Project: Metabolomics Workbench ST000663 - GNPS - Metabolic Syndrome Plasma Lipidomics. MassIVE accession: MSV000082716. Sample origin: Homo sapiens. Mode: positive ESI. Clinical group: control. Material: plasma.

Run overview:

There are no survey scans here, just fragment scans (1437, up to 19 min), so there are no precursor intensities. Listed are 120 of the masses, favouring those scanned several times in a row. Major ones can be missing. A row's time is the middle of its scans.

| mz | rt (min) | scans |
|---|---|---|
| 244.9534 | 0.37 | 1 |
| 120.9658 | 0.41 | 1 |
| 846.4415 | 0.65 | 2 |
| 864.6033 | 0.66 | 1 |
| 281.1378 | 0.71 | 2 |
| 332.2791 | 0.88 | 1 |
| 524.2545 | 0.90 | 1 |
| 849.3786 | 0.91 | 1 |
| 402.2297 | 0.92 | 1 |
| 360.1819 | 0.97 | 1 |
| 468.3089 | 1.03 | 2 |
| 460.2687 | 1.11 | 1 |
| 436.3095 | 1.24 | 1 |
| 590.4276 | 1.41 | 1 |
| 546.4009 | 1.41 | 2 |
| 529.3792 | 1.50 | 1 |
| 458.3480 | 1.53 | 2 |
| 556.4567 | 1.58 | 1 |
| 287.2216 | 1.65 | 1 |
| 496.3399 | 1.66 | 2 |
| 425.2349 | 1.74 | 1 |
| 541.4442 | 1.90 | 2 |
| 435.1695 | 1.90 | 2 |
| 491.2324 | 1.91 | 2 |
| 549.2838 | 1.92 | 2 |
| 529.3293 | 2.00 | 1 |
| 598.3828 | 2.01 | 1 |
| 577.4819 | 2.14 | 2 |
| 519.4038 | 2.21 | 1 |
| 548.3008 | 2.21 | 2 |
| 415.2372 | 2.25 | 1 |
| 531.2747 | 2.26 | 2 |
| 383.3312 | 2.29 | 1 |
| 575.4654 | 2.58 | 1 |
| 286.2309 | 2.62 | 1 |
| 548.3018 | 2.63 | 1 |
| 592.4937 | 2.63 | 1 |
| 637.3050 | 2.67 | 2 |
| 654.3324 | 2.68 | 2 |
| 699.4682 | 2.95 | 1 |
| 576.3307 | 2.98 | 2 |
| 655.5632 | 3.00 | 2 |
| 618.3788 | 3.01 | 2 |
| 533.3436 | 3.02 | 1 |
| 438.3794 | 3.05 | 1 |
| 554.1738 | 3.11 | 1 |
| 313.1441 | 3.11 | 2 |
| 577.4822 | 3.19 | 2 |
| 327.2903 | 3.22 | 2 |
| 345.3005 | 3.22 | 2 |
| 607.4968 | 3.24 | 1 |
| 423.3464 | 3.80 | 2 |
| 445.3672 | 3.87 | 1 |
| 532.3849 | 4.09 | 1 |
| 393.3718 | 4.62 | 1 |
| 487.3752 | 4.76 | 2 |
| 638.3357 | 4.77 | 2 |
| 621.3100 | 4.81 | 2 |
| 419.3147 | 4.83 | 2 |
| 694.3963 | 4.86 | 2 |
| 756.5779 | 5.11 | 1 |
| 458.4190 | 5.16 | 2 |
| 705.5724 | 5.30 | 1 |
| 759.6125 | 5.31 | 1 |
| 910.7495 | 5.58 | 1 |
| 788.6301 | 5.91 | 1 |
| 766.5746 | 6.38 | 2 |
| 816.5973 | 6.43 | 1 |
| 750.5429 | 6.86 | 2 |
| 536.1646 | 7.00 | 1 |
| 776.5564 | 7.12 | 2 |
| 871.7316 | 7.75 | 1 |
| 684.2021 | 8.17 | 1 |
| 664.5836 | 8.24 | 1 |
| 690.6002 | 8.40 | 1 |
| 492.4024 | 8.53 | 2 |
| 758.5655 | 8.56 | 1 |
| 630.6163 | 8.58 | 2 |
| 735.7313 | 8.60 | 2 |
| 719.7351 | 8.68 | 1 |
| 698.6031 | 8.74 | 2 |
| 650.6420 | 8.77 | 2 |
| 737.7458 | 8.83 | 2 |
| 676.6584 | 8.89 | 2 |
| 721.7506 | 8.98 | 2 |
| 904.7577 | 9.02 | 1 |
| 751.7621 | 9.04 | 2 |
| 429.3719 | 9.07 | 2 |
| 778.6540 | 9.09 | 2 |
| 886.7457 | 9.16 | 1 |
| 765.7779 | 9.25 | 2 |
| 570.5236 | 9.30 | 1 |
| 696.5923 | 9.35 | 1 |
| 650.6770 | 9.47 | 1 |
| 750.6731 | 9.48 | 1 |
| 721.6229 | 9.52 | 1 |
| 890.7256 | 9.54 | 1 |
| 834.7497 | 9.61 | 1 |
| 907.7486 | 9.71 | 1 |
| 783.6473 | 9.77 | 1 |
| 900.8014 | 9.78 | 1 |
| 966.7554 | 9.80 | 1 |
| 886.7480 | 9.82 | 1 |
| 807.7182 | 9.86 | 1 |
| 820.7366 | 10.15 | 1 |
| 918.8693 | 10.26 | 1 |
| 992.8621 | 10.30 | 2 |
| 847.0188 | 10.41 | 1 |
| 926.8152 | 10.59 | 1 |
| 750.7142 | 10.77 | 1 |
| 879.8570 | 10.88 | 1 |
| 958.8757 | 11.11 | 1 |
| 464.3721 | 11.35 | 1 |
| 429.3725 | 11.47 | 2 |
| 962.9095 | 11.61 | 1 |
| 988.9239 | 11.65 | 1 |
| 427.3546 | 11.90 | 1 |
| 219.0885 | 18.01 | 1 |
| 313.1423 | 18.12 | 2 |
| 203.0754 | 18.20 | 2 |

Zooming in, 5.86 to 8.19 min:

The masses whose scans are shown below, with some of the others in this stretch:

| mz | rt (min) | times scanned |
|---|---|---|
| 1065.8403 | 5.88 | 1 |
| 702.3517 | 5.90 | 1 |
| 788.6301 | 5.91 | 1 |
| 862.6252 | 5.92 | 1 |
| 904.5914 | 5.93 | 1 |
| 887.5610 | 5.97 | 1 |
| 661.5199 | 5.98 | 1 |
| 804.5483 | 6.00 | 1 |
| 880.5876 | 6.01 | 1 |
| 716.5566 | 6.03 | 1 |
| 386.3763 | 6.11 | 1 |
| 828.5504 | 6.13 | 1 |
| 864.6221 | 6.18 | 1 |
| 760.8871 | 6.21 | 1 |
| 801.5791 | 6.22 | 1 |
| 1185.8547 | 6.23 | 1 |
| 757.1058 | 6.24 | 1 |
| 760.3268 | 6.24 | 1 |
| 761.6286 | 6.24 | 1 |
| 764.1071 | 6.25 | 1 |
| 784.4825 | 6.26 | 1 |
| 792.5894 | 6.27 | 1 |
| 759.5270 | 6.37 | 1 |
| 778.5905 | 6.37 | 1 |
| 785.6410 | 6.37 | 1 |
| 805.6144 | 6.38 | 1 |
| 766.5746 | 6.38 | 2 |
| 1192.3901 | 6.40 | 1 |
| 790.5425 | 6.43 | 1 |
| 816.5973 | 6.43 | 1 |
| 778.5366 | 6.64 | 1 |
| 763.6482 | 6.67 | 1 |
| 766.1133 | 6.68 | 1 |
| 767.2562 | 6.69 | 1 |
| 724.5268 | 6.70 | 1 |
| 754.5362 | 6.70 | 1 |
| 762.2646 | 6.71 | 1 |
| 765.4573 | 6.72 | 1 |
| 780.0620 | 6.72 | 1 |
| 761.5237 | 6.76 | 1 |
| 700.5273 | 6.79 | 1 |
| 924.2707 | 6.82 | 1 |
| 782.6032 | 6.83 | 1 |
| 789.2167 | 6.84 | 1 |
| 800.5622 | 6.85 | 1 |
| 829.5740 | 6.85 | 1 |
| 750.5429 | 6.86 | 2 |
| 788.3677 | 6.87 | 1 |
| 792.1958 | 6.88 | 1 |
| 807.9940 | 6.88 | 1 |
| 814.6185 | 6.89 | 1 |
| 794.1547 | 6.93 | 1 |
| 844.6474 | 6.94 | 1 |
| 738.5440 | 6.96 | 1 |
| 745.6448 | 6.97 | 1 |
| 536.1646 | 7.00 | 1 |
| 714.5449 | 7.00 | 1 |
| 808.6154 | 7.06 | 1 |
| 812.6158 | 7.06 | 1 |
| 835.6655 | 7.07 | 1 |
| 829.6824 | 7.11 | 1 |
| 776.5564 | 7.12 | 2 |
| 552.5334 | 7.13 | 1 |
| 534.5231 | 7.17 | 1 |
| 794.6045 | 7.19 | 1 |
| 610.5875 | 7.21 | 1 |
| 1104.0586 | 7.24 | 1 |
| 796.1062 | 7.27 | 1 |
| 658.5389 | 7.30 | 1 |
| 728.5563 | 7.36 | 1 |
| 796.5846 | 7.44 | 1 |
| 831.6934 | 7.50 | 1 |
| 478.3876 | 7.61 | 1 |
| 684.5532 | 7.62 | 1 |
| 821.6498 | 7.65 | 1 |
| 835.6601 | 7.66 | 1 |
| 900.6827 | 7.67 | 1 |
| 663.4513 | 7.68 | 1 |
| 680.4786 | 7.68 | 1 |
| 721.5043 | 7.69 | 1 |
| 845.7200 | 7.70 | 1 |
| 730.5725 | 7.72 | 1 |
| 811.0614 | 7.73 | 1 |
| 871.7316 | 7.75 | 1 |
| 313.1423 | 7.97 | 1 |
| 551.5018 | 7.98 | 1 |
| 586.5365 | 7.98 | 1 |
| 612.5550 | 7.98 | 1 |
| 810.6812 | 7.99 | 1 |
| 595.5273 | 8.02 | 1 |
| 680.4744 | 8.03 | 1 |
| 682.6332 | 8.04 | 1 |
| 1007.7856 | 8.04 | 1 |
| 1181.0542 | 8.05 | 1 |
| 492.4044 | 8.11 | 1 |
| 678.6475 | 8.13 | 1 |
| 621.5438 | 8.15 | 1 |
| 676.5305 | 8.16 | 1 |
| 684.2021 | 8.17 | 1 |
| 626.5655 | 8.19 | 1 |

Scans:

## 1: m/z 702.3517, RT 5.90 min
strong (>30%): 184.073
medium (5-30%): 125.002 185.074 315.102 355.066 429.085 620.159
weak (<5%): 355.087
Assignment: Candidate ion formulas, none certain: C41H47F3N3O4+ 0.84. The first would be C41H46F3N3O4 as [M+H]+. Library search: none.

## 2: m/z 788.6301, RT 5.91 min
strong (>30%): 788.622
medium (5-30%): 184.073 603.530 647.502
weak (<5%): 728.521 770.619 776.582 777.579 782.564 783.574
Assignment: Tentatively the lipid SM 38:3;O3 (C43H83N2O7P, [M+NH4]+). A better scan would help confirm this.
Fragment ions:
  788.622 = precursor
  770.619 = C43H85N3O6P+
  647.502 = C36H72O7P+

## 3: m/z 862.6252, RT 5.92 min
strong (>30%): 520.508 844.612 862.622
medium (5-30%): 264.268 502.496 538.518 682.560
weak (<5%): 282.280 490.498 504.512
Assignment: Tentatively the lipid Hex2Cer 34:1;O2 (C46H87NO13, [M+H]+).
Fragment ions:
  862.622 = precursor
  844.612 = C46H86NO12+
  682.560 = C40H76NO7+
  538.518 = C34H68NO3+
  520.508 = C34H66NO2+
  502.496 = C34H64NO+
  264.268 = C18H34N+

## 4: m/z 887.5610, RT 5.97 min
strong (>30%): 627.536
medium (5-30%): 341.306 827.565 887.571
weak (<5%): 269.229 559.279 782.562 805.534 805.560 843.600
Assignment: Tentatively the lipid PI 38:4 (C47H83O13P, [M+H]+).
Fragment ions:
  887.571 = precursor
  627.536 = C41H71O4+
  341.306 = C21H41O3+

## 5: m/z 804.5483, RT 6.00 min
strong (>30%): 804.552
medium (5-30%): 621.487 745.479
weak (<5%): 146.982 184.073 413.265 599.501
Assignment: C44H80NNaO8P+; most likely C44H80NO8P as [M+Na]+. No structure assigned. Class: Glycerophospholipids.
Fragment ions:
  804.552 = precursor
  745.479 = C41H71NaO8P+
  146.982 = C2H5NaO4P+

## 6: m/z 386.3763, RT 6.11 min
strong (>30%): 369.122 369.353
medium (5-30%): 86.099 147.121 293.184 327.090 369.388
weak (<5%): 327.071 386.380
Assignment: Ion formula probably C27H48N+.

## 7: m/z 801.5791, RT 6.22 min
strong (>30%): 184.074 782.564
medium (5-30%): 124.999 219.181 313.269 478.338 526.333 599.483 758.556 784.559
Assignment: Ion formula probably C43H82N2O9P+. A better scan would help confirm this.

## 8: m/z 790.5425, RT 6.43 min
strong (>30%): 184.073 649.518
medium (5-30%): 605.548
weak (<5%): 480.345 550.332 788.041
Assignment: Ion formula probably C45H77NO8P+.

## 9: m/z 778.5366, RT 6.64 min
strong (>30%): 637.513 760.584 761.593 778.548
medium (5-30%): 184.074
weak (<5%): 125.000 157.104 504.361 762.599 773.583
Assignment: The ion is C44H77NO8P+.

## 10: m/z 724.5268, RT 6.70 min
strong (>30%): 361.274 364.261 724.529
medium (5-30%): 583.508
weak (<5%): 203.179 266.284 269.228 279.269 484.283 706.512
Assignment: Tentatively the lipid PE O-36:5 (C41H74NO7P, [M+H]+).
Fragment ions:
  724.529 = precursor
  583.508 = C39H67O3+
  484.283 = C25H43NO6P+
  364.261 = C18H39NO4P+
  361.274 = C23H37O3+
  279.269 = C19H35O+
  266.284 = C18H36N+
  203.179 = C15H23+

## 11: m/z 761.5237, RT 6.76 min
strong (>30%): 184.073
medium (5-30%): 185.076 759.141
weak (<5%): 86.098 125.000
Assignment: Tentatively the lipid SM 38:8;O3 (C43H73N2O7P, [M+H]+). A better scan would help confirm this.
Fragment ions:
  184.073 = C5H15NO4P+
  125.000 = C2H6O4P+

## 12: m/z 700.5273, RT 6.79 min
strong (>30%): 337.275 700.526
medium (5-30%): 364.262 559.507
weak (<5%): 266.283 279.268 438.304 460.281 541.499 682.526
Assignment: Tentatively the lipid PE O-34:3 (C39H74NO7P, [M+H]+).
Fragment ions:
  700.526 = precursor
  559.507 = C37H67O3+
  460.281 = C23H43NO6P+
  337.275 = C21H37O3+
  279.268 = C19H35O+
  266.283 = C18H36N+

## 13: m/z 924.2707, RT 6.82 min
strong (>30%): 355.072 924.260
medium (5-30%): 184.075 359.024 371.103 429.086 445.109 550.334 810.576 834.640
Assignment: Reads as siloxane background ion. A better scan would help confirm this.

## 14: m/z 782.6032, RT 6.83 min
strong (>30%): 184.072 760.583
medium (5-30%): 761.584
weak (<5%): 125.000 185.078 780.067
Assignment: Ion formula probably C45H85NO7P+.
Fragment ions:
  184.072 = C5H15NO4P+

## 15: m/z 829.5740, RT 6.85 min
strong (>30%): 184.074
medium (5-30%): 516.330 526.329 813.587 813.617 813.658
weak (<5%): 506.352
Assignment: Tentatively the lipid PC 36:5;O2 (C44H78NO10P, [M+NH4]+). A better scan would help confirm this.
Fragment ions:
  526.329 = C28H49NO6P+
  516.330 = C23H51NO9P+
  184.074 = C5H15NO4P+

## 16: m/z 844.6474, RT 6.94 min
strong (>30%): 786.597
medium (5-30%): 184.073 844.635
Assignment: Ion formula probably C47H91NO9P+. A better scan would help confirm this.
Fragment ions:
  844.635 = precursor
  786.597 = C44H85NO8P+
  184.073 = C5H15NO4P+

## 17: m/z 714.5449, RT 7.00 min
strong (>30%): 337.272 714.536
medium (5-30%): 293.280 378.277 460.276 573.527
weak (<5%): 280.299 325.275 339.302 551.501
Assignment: Neutral losses: C2H8NO4P to 573.527. No formula scored well. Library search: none. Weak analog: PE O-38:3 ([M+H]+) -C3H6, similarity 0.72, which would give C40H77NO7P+.

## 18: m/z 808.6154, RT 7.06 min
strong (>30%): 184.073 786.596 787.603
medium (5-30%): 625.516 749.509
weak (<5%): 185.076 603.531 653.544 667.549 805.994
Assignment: Ion formula probably C45H88NNaO7P+. This ion alone may not settle the call.

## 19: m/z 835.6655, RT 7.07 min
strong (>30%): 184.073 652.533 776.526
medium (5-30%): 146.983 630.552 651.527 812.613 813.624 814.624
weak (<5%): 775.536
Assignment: Probably SM 44:5;O2, C49H91N2O6P, as [M+H]+.
Fragment ions:
  652.533 = C38H73N2O4P+•
  184.073 = C5H15NO4P+
  146.983 = C4H4O4P+

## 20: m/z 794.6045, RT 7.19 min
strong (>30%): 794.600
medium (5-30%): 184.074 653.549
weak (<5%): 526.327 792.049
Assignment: C46H85NO7P+; most likely C46H84NO7P as [M+H]+. No structure assigned. Class: Glycerophospholipids.
Fragment ions:
  794.600 = precursor
  184.074 = C5H15NO4P+

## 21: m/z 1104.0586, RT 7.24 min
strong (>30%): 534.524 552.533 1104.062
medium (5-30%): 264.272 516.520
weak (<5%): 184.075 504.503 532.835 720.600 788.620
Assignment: Ion formula probably C70H139N2O6+. Much of the strong signal is not assigned to this ion.

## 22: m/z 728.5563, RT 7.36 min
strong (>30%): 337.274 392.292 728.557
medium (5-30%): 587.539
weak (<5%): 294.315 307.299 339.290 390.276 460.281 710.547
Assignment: Tentatively the lipid PE O-36:3 (C41H78NO7P, [M+H]+).
Fragment ions:
  728.557 = precursor
  587.539 = C39H71O3+
  460.281 = C23H43NO6P+
  392.292 = C20H43NO4P+
  339.290 = C21H39O3+
  337.274 = C21H37O3+
  307.299 = C21H39O+
  294.315 = C20H40N+

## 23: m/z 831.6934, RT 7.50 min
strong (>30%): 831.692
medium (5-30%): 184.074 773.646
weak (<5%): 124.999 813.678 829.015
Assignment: C47H96N2O7P+; most likely C47H95N2O7P as [M+H]+. No structure assigned. A better scan would help confirm this.
Fragment ions:
  831.692 = precursor
  773.646 = C45H90O7P+
  184.074 = C5H15NO4P+

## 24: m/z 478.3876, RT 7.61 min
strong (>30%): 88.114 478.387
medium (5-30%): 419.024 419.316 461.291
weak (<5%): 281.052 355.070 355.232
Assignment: The ion is C29H52NO4+. A better scan would help confirm this. Much of the strong signal is not assigned to this ion.

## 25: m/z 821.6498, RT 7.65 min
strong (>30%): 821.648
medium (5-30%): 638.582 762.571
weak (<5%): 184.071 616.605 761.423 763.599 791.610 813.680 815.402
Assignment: The ion is C46H91N2NaO6P+.

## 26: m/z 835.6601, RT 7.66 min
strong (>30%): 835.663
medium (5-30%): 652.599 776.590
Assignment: C47H93N2NaO6P+; most likely C47H93N2O6P as [M+Na]+. No structure assigned.
Fragment ions:
  835.663 = precursor
  776.590 = C44H84NNaO6P+

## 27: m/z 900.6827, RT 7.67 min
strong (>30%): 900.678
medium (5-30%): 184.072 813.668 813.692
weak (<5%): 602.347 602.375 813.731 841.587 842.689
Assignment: C54H95NO7P+; most likely C54H94NO7P as [M+H]+. No structure assigned.
Fragment ions:
  900.678 = precursor
  813.668 = C54H87NO4+•
  184.072 = C5H15NO4P+

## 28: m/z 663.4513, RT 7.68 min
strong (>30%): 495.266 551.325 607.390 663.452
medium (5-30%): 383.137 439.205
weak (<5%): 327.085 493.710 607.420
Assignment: Neutral formula C42H63O4P ([M+H]+); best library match Tris(2,4-di-tert-butylphenyl)phosphate, SMILES CC(C)(C)c1ccc(OP(=O)(Oc2ccc(C(C)(C)C)cc2C(C)(C)C)Oc2ccc(C(C)(C)C)cc2C(C)(C)C)c(C(C)(C)C)c1. Compound class: Organic acids and derivatives / Organic phosphoric acids and derivatives.
Fragment ions:
  663.452 = precursor
  607.390 = C38H56O4P+
  551.325 = C34H48O4P+
  495.266 = C30H40O4P+
  439.205 = C26H32O4P+

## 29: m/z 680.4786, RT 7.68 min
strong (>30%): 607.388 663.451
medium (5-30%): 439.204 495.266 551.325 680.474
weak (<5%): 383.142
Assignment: Appears at about the same time as scan 28, and together they fit one molecule, C42H63O4P, as [M+H]+ there and [M+NH4]+ here. Likely Tris(2,4-di-tert-butylphenyl)phosphate, CC(C)(C)c1ccc(OP(=O)(Oc2ccc(C(C)(C)C)cc2C(C)(C)C)Oc2ccc(C(C)(C)C)cc2C(C)(C)C)c(C(C)(C)C)c1 or a close isomer (C42H63O4P, [M+NH4]+). Class: Organic phosphoric acids and derivatives.
Structure candidates for C42H63O4P [M+NH4]+, most likely first:
  Tris(2,4-di-tert-butylphenyl)phosphate, CC(C)(C)c1ccc(OP(=O)(Oc2ccc(C(C)(C)C)cc2C(C)(C)C)Oc2ccc(C(C)(C)C)cc2C(C)(C)C)c(C(C)(C)C)c1 39%
  tris(3,5-ditert-butylphenyl) phosphate, CC(C)(C)c1cc(OP(=O)(Oc2cc(C(C)(C)C)cc(C(C)(C)C)c2)Oc2cc(C(C)(C)C)cc(C(C)(C)C)c2)cc(C(C)(C)C)c1 4%
  something else 57%
Fragment ions:
  680.474 = precursor
  663.451 = C42H64O4P+
  607.388 = C38H56O4P+
  551.325 = C34H48O4P+
  495.266 = C30H40O4P+
  439.204 = C26H32O4P+

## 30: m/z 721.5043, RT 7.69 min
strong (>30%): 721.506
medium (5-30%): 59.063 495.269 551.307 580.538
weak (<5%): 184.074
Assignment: Ion formula probably C44H70N2O4P+. This ion alone may not settle the call.
Fragment ions:
  721.506 = precursor
  551.307 = C32H44N2O4P+
  495.269 = C30H40O4P+
  184.074 = C5H15NO4P+

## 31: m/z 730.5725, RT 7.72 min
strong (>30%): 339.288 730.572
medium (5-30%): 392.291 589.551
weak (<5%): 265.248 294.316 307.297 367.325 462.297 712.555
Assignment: Tentatively the lipid PE O-36:2 (C41H80NO7P, [M+H]+).
Fragment ions:
  730.572 = precursor
  462.297 = C23H45NO6P+
  392.291 = C20H43NO4P+
  339.288 = C21H39O3+
  294.316 = C20H40N+

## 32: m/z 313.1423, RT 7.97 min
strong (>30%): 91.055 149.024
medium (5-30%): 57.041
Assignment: Tentatively Benzyl butyl phthalate, CCCCOC(=O)c1ccccc1C(=O)OCc1ccccc1 or a related isomer (C19H20O4, [M+H]+). Class: Benzene and substituted derivatives.
Fragment ions:
  149.024 = C8H5O3+
  91.055 = C7H7+

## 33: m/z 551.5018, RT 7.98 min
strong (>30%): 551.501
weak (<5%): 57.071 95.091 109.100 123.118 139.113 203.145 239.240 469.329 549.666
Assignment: Ion formula probably C35H67O4+. A better scan would help confirm this.

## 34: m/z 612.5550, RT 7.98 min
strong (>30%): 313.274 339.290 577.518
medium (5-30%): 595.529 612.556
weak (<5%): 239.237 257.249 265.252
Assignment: The fragments point to diacylglycerol: DG 16:0_18:1, C37H70O5, [M+NH4]+. Chain lengths come from the fragments; sn-positions and double-bond positions are open.
Fragment ions:
  612.556 = precursor
  595.529 = C37H71O5+
  577.518 = C37H69O4+
  339.290 = C21H39O3+
  313.274 = C19H37O3+

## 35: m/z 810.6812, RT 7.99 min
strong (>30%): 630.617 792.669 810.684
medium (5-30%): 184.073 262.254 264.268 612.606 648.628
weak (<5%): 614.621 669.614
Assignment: Tentatively the lipid HexCer 42:2;O2 (C48H91NO8, [M+H]+).
Fragment ions:
  810.684 = precursor
  792.669 = C48H90NO7+
  648.628 = C42H82NO3+
  630.617 = C42H80NO2+
  612.606 = C42H78NO+
  264.268 = C18H34N+
  262.254 = C18H32N+

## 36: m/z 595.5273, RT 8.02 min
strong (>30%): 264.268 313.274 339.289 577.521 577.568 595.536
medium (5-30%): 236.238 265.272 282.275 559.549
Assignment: Elutes with scan 34, and the two masses fit one molecule, C37H70O5, as [M+NH4]+ there and [M+H]+ here. So this ion is probably C37H71O5+.

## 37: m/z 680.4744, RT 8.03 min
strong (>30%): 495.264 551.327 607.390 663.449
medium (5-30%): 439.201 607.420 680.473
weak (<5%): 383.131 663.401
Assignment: The ion is C42H67NO4P+. Class: Organic phosphoric acids and derivatives.
Fragment ions:
  680.473 = precursor
  607.390 = C38H56O4P+
  551.327 = C34H48O4P+
  495.264 = C30H40O4P+
  439.201 = C26H32O4P+

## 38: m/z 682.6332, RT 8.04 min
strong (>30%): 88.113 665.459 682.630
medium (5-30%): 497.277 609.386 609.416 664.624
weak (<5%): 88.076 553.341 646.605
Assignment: The ion is C42H84NO5+.

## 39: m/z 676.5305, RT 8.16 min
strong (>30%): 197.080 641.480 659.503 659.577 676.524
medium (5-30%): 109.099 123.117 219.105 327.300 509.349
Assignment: Neutral losses: NH3 to 659.503. Low-mass fragments fit 123.117 C9H15+. No formula scored well. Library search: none.

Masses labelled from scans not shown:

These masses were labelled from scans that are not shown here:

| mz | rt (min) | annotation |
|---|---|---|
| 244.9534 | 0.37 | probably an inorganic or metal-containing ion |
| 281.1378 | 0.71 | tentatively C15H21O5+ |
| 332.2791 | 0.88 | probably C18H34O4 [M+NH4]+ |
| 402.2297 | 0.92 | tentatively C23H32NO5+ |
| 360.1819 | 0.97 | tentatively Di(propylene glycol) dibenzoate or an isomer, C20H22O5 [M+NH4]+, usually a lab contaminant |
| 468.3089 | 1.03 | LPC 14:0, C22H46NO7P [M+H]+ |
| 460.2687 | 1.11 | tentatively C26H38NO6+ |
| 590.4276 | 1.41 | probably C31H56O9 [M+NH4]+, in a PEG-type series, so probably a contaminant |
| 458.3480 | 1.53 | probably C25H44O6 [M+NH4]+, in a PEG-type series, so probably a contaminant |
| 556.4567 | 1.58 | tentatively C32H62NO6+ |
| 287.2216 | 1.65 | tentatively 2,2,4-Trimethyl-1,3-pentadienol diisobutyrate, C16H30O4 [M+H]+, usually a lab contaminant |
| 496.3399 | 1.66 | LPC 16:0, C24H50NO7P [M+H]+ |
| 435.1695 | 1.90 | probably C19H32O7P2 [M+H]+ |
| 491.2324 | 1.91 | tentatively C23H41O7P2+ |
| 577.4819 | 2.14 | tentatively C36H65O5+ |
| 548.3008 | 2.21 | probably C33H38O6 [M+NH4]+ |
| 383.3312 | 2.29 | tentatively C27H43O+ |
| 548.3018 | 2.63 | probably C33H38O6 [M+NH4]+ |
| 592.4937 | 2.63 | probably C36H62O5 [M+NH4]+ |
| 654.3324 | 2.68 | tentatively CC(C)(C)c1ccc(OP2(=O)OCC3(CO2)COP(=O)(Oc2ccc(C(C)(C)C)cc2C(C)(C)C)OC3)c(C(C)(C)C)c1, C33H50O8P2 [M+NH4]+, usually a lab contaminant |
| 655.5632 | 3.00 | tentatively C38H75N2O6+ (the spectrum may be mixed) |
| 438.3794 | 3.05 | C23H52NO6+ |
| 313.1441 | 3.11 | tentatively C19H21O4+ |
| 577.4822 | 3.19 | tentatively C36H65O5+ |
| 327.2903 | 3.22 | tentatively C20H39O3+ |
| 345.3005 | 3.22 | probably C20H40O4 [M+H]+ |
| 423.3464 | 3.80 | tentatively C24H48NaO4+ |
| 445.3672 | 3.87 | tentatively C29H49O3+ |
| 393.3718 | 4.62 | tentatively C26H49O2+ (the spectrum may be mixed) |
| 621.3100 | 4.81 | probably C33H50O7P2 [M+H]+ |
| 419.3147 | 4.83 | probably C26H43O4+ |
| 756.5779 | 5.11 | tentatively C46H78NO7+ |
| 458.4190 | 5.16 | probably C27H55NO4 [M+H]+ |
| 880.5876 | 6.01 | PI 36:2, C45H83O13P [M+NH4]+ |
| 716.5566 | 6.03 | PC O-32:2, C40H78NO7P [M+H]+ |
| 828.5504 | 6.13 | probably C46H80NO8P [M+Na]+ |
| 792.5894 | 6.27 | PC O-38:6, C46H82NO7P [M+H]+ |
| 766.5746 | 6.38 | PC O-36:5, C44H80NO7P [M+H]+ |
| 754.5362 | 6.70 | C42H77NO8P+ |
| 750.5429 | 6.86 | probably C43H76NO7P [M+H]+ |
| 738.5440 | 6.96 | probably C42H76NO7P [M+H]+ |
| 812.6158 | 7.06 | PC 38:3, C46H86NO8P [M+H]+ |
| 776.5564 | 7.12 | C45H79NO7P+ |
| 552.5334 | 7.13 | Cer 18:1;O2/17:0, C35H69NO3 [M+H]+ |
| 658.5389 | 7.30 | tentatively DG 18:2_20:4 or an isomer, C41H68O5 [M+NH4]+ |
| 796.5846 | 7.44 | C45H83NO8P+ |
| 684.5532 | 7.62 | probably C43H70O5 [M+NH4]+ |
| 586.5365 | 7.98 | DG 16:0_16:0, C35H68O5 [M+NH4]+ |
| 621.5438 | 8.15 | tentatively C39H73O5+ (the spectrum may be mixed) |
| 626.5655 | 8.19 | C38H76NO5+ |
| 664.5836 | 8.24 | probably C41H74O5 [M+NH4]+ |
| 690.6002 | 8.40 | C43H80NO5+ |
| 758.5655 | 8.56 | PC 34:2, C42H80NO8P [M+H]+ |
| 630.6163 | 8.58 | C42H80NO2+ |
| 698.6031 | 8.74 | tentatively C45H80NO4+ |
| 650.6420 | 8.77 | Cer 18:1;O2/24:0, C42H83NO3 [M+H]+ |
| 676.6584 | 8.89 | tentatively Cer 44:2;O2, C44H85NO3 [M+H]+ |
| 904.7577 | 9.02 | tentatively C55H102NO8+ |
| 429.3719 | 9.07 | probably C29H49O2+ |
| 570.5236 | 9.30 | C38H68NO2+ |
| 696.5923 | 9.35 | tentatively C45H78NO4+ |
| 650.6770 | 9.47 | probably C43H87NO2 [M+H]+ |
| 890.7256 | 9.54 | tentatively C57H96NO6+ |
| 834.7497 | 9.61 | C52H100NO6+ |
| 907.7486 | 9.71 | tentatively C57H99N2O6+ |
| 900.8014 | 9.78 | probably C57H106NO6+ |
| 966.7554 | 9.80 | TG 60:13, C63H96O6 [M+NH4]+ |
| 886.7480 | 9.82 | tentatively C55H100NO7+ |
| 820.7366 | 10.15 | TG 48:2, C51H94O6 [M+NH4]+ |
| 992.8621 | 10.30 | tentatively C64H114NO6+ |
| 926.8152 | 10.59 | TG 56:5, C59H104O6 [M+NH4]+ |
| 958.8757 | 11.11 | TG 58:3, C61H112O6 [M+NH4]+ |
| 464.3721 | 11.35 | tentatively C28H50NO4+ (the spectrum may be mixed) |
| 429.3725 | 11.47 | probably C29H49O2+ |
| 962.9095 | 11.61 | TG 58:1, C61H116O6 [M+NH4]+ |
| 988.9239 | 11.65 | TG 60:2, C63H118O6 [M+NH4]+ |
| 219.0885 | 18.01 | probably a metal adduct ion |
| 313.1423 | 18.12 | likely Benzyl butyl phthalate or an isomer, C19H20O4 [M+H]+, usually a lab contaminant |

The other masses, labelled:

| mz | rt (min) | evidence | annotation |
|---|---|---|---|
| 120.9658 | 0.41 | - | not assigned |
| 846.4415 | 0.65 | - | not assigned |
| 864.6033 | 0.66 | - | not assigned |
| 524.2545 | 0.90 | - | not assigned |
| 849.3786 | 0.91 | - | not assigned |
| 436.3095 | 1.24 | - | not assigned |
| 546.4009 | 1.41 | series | likely an ethoxylated polymer, one of a series 44.026 Da apart in neutral mass |
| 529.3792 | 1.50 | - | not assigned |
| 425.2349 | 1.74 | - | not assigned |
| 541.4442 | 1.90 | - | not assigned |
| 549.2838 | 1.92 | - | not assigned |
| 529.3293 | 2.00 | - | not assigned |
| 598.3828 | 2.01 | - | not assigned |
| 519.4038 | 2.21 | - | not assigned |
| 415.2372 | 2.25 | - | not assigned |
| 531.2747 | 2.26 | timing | probably [M+H]+ of the molecule that gives 548.3008 (C33H38O6) |
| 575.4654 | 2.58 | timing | probably [M+H]+ of the molecule that gives 592.4937 (C36H62O5) |
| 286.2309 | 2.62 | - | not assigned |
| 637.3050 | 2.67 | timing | probably [M+H]+ of the molecule that gives 654.3324 (C33H50O8P2), usually a lab contaminant |
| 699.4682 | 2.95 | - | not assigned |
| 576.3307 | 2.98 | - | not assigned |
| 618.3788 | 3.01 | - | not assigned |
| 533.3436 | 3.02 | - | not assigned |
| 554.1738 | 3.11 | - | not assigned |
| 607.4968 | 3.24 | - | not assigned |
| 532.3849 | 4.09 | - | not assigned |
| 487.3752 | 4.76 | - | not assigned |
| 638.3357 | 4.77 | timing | probably [M+NH4]+ of the molecule that gives 621.3100 (C33H50O7P2) |
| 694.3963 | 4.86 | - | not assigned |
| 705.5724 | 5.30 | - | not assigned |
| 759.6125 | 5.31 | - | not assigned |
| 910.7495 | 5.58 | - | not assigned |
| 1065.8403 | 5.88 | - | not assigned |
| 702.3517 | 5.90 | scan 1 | not assigned |
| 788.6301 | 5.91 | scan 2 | tentatively SM 38:3;O3, C43H83N2O7P [M+NH4]+ |
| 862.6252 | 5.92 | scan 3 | tentatively Hex2Cer 34:1;O2, C46H87NO13 [M+H]+ |
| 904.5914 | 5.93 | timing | probably [M+NH4]+ of the molecule that gives 887.5610 (tentatively PI 38:4) |
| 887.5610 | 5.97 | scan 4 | tentatively PI 38:4, C47H83O13P [M+H]+ |
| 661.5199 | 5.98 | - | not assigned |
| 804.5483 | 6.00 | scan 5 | probably C44H80NO8P [M+Na]+ |
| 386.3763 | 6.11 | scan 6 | tentatively C27H48N+ |
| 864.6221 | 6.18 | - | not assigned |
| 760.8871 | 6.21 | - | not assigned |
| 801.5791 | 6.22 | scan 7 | tentatively C43H82N2O9P+ |
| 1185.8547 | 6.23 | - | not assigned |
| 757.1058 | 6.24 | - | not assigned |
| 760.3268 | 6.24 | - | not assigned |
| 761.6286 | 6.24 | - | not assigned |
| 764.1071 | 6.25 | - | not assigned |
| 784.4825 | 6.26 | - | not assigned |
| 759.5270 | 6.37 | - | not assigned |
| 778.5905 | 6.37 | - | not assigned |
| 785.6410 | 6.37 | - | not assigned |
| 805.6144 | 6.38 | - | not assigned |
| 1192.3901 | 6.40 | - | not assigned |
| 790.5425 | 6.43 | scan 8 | tentatively C45H77NO8P+ |
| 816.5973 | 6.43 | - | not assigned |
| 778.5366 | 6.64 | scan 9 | probably C44H77NO8P+ |
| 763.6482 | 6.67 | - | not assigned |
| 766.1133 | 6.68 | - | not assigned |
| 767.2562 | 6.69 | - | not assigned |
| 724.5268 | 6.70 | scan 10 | tentatively PE O-36:5, C41H74NO7P [M+H]+ |
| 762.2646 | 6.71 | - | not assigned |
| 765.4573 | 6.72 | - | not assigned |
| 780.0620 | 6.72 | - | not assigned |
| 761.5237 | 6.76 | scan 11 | tentatively SM 38:8;O3, C43H73N2O7P [M+H]+ |
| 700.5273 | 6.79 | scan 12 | tentatively PE O-34:3, C39H74NO7P [M+H]+ |
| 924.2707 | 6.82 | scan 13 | probably a siloxane background ion |
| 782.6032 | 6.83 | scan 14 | tentatively C45H85NO7P+ |
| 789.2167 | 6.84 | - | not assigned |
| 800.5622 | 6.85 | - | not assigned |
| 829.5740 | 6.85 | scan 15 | tentatively PC 36:5;O2, C44H78NO10P [M+NH4]+ |
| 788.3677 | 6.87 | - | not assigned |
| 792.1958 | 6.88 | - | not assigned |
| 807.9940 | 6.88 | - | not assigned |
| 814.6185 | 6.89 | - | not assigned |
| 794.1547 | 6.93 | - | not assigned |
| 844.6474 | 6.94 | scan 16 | tentatively C47H91NO9P+ |
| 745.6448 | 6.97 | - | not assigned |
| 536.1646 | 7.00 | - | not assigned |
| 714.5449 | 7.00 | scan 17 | not assigned |
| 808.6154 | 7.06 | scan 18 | tentatively C45H88NNaO7P+ |
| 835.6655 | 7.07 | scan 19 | likely SM 44:5;O2, C49H91N2O6P [M+H]+ |
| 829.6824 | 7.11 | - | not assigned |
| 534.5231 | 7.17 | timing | probably [M+H-H2O]+ of the molecule that gives 552.5334 (Cer 18:1;O2/17:0) |
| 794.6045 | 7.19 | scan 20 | probably C46H84NO7P [M+H]+ |
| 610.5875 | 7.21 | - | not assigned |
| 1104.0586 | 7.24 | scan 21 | tentatively C70H139N2O6+ (the spectrum may be mixed) |
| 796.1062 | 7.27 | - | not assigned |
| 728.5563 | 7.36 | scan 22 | tentatively PE O-36:3, C41H78NO7P [M+H]+ |
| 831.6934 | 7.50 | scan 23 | probably C47H95N2O7P [M+H]+ |
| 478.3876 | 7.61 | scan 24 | probably C29H52NO4+ (the spectrum may be mixed) |
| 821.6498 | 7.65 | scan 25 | probably C46H91N2NaO6P+ |
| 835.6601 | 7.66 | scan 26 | probably C47H93N2O6P [M+Na]+ |
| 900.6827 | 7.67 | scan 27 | probably C54H94NO7P [M+H]+ |
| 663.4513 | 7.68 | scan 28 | putatively Tris(2,4-di-tert-butylphenyl)phosphate, C42H63O4P [M+H]+, usually a lab contaminant |
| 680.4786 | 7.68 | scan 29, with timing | probably [M+NH4]+ of the molecule that gives 663.4513 (putatively Tris(2,4-di-tert-butylphenyl)phosphate), usually a lab contaminant |
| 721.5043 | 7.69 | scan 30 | tentatively C44H70N2O4P+ |
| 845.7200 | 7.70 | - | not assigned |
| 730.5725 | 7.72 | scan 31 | tentatively PE O-36:2, C41H80NO7P [M+H]+ |
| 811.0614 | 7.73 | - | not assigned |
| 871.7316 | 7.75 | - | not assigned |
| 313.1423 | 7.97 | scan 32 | tentatively Benzyl butyl phthalate or an isomer, C19H20O4 [M+H]+, usually a lab contaminant |
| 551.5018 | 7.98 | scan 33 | tentatively C35H67O4+ |
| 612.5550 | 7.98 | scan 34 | DG 16:0_18:1, C37H70O5 [M+NH4]+ |
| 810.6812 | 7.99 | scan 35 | tentatively HexCer 42:2;O2, C48H91NO8 [M+H]+ |
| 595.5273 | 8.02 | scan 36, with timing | probably [M+H]+ of the molecule that gives 612.5550 (DG 16:0_18:1) |
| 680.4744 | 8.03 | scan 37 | C42H67NO4P+ |
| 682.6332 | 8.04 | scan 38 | probably C42H84NO5+ |
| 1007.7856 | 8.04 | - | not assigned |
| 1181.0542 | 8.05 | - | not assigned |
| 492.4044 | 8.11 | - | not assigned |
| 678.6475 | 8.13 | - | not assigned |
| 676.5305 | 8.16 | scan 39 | not assigned |
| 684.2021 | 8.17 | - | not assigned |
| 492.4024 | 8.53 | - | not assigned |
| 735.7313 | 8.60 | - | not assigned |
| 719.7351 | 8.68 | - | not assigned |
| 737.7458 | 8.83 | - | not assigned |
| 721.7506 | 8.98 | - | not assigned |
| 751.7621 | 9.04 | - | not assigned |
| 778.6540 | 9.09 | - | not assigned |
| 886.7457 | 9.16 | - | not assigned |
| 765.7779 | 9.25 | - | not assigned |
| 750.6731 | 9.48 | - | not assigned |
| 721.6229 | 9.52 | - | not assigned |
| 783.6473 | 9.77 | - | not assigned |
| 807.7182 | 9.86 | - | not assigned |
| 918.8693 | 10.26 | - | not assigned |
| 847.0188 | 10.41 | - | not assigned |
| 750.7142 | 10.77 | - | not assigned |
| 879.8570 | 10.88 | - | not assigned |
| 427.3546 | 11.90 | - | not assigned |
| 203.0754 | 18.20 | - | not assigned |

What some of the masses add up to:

- At 2.21 min, 2 masses probably come from one molecule, C33H38O6: 548.3008 [M+NH4]+ and 531.2747 [M+H]+.
- At 2.63 min, 2 masses probably come from one molecule, C36H62O5: 592.4937 [M+NH4]+ and 575.4654 [M+H]+.
- At 2.68 min, 2 masses probably come from one molecule, tentatively CC(C)(C)c1ccc(OP2(=O)OCC3(CO2)COP(=O)(Oc2ccc(C(C)(C)C)cc2C(C)(C)C)OC3)c(C(C)(C)C)c1 (C33H50O8P2), usually a lab contaminant: 654.3324 [M+NH4]+ and 637.3050 [M+H]+.
- At 4.81 min, 2 masses probably come from one molecule, C33H50O7P2: 621.3100 [M+H]+ and 638.3357 [M+NH4]+.
- At 5.97 min, 2 masses probably come from one molecule, tentatively PI 38:4 (C47H83O13P): 887.5610 [M+H]+ and 904.5914 [M+NH4]+.
- At 7.13 min, 2 masses probably come from one molecule, Cer 18:1;O2/17:0 (C35H69NO3): 552.5334 [M+H]+ and 534.5231 [M+H-H2O]+.
- At 7.68 min, 2 masses probably come from one molecule, putatively Tris(2,4-di-tert-butylphenyl)phosphate (C42H63O4P), usually a lab contaminant: 663.4513 [M+H]+ and 680.4786 [M+NH4]+.
- At 7.98 min, 2 masses probably come from one molecule, DG 16:0_18:1 (C37H70O5): 612.5550 [M+NH4]+ and 595.5273 [M+H]+.